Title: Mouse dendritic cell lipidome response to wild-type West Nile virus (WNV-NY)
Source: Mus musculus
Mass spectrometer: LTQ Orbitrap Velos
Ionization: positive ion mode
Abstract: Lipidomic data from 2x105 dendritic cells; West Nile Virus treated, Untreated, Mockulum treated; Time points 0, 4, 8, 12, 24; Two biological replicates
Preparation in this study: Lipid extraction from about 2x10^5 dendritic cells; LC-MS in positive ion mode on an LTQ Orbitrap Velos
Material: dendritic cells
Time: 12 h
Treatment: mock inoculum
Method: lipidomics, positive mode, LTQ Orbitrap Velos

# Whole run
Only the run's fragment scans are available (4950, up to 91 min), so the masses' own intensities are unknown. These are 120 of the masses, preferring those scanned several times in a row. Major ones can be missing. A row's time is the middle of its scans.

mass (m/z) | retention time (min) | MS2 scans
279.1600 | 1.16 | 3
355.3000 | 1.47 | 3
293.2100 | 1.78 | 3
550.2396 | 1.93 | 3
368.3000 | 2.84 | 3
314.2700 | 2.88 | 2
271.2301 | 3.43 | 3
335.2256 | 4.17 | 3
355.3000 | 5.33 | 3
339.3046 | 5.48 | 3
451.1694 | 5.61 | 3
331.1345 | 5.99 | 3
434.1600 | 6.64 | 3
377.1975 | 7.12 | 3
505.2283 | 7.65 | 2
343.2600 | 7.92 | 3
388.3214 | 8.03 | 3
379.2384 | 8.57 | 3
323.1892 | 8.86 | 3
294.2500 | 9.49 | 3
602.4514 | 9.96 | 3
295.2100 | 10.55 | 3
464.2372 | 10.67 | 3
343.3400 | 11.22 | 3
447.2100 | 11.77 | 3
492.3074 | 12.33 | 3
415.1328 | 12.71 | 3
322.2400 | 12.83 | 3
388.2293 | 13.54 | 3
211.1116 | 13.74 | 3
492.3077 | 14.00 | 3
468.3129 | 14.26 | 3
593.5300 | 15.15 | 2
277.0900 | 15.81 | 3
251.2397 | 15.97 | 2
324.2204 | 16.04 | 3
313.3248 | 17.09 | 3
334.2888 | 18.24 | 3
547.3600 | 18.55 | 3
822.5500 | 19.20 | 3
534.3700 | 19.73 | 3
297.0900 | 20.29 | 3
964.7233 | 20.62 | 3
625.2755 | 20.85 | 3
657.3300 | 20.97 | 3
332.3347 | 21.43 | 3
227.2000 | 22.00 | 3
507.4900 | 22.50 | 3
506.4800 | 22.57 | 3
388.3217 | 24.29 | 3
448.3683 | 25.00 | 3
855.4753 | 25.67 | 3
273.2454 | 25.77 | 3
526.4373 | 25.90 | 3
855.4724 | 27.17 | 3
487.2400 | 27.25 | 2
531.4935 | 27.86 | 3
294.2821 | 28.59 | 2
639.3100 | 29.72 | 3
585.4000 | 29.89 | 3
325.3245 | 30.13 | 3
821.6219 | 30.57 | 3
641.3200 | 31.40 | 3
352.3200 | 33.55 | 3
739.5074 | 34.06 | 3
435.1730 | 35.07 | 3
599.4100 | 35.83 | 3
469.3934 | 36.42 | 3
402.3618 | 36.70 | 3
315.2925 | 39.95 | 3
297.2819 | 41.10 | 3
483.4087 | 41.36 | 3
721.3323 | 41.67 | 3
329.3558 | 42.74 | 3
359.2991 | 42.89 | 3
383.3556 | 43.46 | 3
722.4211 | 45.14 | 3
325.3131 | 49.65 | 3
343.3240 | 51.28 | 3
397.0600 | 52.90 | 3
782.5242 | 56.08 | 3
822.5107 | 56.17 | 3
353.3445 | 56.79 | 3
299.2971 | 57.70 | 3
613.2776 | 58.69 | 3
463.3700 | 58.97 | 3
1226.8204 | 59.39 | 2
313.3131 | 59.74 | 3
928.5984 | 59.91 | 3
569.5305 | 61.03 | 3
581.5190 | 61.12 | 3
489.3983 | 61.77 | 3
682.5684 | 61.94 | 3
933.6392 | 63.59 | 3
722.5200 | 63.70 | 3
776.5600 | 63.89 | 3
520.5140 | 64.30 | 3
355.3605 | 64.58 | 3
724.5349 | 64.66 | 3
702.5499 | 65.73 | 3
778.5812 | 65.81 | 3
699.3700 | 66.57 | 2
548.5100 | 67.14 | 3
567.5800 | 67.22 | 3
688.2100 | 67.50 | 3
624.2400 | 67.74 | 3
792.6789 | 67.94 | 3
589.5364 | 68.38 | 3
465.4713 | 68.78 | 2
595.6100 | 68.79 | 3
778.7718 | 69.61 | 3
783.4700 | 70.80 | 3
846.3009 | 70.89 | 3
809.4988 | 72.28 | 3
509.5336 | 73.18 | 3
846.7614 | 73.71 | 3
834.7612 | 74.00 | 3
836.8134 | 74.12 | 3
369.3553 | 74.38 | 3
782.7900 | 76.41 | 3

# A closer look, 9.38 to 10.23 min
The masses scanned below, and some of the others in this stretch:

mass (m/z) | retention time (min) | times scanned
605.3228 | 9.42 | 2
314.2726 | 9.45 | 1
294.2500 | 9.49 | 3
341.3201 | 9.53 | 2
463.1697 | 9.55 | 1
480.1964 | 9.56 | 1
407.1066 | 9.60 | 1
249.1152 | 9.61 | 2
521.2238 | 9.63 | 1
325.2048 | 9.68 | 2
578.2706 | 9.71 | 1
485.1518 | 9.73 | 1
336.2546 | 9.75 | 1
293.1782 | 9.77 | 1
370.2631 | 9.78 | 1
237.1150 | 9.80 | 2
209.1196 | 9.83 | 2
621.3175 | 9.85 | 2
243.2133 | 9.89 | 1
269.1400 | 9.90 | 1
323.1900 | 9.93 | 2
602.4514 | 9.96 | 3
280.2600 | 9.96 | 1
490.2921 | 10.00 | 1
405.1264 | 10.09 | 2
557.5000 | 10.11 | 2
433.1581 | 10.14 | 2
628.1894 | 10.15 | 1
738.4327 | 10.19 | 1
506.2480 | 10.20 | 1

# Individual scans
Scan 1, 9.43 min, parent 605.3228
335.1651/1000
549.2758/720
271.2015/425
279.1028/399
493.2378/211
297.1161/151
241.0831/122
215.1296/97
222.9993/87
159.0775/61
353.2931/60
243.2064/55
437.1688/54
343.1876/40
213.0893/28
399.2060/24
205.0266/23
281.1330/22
Ion formula C33H51O6P2+; adduct and structure open. This scan alone may not settle the call.

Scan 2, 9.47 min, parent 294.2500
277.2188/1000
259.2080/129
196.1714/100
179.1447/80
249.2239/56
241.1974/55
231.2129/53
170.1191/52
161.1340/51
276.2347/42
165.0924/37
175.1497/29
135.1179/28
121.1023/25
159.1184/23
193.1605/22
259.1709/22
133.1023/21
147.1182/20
No confident match or formula.

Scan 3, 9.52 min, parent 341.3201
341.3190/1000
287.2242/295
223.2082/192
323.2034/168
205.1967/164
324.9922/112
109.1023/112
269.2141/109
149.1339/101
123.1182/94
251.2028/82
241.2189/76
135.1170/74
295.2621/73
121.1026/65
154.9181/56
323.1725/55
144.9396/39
Fragments with one fitting formula: 149.1339 C11H17+, 123.1182 C9H15+, 121.1026 C9H13+, 109.1023 C8H13+.

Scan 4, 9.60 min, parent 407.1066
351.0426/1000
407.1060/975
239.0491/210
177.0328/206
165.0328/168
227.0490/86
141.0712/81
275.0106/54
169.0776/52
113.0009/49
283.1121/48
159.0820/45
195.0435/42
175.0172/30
Best ion formula, uncertain: C16H25O8P2+.
Possible structures for C16H24O8P2 [M+H]+ (probability): COP1(=O)OCC2(CO1)COP(=O)(Oc1ccc(C(C)(C)C)cc1)OC2 (in silico), p=14%; something else, p=86%
Assigned peaks: 113.0009 CH6O4P+; 141.0712 C11H9+; 159.0820 C11H11O+; 165.0328 C5H10O4P+; 177.0328 C6H10O4P+; 195.0435 C6H12O5P+; 227.0490 C10H12O4P+; 239.0491 C11H12O4P+; 275.0106 C6H13O8P2+; 283.1121 C14H20O4P+; 351.0426 C12H17O8P2+ (loss of C4H8); 407.1060 precursor

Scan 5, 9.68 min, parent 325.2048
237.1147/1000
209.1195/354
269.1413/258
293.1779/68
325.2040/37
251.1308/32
Likely formula C18H28O5 ([M+H]+, ion C18H29O5+).
Assigned peaks: 209.1195 C12H17O3+; 237.1147 C13H17O4+ (loss of C5H12O); 269.1413 C14H21O5+ (loss of C4H8); 293.1779 C17H25O4+ (loss of CH4O); 325.2040 precursor

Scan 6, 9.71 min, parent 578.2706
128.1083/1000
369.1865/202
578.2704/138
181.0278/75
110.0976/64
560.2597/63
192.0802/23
Formula candidates: C26H46NO9P2+, score 0.53. If right, neutral C26H45NO9P2, [M+H]+. Under C26H46NO9P2+: fragments: 560.2597 C26H44NO8P2+, 369.1865 C19H30O5P+, 181.0278 C5H10O5P+, 128.1083 C7H14NO+, 110.0976 C7H12N+.

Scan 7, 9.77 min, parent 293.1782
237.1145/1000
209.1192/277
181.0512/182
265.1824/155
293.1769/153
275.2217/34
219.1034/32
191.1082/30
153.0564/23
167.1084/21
Likely formula C17H24O4 ([M+H]+, ion C17H25O4+).
Assigned peaks: 181.0512 C9H9O4+; 209.1192 C12H17O3+ (loss of C5H8O); 237.1145 C13H17O4+ (loss of C4H8); 265.1824 C16H25O3+ (loss of CO); 293.1769 precursor

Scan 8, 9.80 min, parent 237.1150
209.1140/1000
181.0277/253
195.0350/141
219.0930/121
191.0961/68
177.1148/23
Ion formula C13H17O4+; adduct and structure open. This scan alone may not settle the call. Some main peaks are unassigned, so the spectrum may be mixed.

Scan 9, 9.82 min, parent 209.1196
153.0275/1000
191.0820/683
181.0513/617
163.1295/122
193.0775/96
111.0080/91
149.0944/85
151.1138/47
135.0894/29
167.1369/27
Ion formula C12H17O3+; adduct and structure open. Possibly formed in the source. Some main peaks are unassigned, so the spectrum may be mixed.

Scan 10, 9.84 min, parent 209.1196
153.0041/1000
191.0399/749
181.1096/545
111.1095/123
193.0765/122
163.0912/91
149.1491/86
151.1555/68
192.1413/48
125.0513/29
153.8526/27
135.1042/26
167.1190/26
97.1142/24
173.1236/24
Ion formula C12H17O3+; adduct and structure open. Possibly formed in the source. Some main peaks are unassigned, so the spectrum may be mixed.

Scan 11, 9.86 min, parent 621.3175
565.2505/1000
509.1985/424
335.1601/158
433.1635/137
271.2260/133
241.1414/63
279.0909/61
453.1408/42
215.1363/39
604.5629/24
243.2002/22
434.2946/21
Ion formula C33H51O7P2+; adduct and structure open. This scan alone may not settle the call.

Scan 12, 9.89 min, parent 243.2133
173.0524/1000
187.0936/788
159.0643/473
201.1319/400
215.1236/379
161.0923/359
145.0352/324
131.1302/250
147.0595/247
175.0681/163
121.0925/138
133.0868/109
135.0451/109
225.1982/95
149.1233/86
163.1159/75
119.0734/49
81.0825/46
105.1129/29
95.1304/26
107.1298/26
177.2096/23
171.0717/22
No confident match or formula.

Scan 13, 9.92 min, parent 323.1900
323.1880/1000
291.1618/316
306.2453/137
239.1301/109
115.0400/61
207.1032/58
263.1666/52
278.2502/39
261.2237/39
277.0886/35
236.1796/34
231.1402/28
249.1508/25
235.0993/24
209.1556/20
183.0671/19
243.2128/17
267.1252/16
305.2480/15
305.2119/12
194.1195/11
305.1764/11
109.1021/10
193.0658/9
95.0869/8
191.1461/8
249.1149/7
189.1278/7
Likely formula C18H26O5 ([M+H]+, ion C18H27O5+).
Assigned peaks: 115.0400 C5H7O3+; 183.0671 C9H11O4+; 207.1032 C12H15O3+; 209.1556 C13H21O2+; 231.1402 C15H19O2+ (loss of C3H8O3); 235.0993 C13H15O4+ (loss of C5H12O); 236.1796 C15H24O2+•; 239.1301 C13H19O4+ (loss of C5H8O); 249.1508 C15H21O3+ (loss of C3H6O2); 263.1666 C16H23O3+ (loss of C2H4O2); 267.1252 C14H19O5+ (loss of C4H8); 291.1618 C17H23O4+ (loss of CH4O); 323.1880 precursor

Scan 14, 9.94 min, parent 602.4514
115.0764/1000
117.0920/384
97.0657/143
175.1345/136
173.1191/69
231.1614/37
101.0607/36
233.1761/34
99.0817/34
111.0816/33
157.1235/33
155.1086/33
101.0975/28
Likely formula C29H60O11 ([M+NH4]+, ion C29H64NO11+).
Possible structures for C29H60O11 [M+NH4]+ (probability): CC(O)COC(C)COC(C)COC(C)COC(C)COC(C)COC(C)COC(C)COC(C)COCCO (in silico), p=6%; CC(CO)OCC(C)OCC(C)OCC(C)OCC(C)OCC(C)OCC(C)OCC(C)OCC(C)OCCO (in silico), p=5%; CCOCC(O)COC(C)COC(C)COC(C)COC(C)COC(C)COC(C)COC(C)COC(C)CO, p=4%; CC(O)COC(C)COC(C)COC(C)COC(C)COC(C)COC(C)COC(C)COC(C)COC(C)O (in silico), p=3%; something else, p=82%
Assigned peaks: 97.0657 C6H9O+; 115.0764 C6H11O2+; 117.0920 C6H13O2+; 173.1191 C9H17O3+; 175.1345 C9H19O3+

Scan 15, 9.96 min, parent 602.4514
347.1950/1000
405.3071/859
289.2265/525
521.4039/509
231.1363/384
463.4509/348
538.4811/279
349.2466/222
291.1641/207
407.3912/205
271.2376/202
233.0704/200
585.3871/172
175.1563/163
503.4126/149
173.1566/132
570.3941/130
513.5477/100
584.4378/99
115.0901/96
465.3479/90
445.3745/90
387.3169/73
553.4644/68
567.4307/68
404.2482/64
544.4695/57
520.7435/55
Best ion formula, uncertain: C29H64NO11+. This scan alone may not settle the call.

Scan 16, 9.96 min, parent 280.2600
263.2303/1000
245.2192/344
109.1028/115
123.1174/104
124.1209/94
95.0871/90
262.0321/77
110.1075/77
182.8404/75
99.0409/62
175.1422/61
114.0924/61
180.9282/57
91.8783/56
Unassigned.

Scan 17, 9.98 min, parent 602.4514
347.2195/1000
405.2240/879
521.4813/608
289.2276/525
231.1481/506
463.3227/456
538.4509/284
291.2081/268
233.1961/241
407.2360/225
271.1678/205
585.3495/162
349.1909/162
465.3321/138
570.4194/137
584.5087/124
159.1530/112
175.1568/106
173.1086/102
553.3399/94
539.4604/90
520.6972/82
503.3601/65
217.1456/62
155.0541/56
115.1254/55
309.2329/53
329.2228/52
Best ion formula, uncertain: C29H64NO11+. This scan alone may not settle the call.

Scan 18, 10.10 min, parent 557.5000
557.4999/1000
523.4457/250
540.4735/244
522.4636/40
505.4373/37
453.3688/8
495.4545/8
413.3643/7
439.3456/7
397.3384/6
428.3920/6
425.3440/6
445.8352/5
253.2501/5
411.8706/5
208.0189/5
Mass differences fit NH3 to 540.4735, H2O + NH3 to 522.4636.

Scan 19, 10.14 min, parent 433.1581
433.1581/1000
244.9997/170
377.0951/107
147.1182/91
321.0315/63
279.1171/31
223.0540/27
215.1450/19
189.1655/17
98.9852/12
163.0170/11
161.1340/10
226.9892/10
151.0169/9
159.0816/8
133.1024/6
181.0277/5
Mass differences fit C4H8 to 377.0951. Fragments with one fitting formula: 161.1340 C12H17+, 147.1182 C11H15+. Formula candidates: C19H31O7P2+, score 0.44; C24H27NaO4P+, score 0.13.

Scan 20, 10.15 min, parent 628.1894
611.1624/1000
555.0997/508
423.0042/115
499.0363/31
Mass differences fit NH3 to 611.1624. Formula candidates: C22H34N3O18+, score 0.78; C25H35NNaO16+, score 0.15. Under C22H34N3O18+: assigned ions: 611.1624 C22H31N2O18+, 555.0997 C18H23N2O18+, 423.0042 C8H11N2O18+.

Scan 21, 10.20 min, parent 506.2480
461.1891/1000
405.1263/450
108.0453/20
Mass differences fit C2H7N to 461.1891. Formula candidates: C23H42NO7P2+, score 0.25; C32H32N3O3+, score 0.11.

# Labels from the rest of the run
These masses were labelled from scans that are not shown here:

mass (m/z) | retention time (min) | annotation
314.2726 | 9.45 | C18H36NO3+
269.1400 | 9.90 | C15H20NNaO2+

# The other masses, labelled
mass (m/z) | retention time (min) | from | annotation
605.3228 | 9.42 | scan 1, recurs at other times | probably C33H51O6P2+ (perhaps background, or a peak's tail)
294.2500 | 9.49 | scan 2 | not assigned
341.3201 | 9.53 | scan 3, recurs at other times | not assigned (perhaps background, or a peak's tail)
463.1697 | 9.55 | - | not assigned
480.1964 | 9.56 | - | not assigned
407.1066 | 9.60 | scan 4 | tentatively C16H25O8P2+
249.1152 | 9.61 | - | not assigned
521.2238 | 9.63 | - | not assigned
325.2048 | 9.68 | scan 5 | probably C18H28O5 [M+H]+
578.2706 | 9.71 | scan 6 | not assigned
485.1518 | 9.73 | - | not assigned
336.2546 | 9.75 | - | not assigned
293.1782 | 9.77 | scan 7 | probably C17H24O4 [M+H]+
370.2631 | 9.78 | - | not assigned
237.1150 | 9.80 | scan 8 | probably C13H17O4+ (the spectrum may be mixed)
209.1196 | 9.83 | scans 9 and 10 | probably C12H17O3+ (the spectrum may be mixed)
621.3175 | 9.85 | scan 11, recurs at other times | probably C33H51O7P2+ (perhaps background, or a peak's tail)
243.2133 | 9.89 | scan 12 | not assigned
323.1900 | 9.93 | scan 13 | probably C18H26O5 [M+H]+
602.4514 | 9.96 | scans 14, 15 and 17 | probably C29H60O11 [M+NH4]+
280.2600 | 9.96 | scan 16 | not assigned
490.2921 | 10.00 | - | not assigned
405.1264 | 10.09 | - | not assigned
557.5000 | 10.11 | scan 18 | not assigned
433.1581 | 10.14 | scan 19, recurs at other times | not assigned (perhaps background, or a peak's tail)
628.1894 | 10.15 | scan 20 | not assigned
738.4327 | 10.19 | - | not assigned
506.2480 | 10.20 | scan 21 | not assigned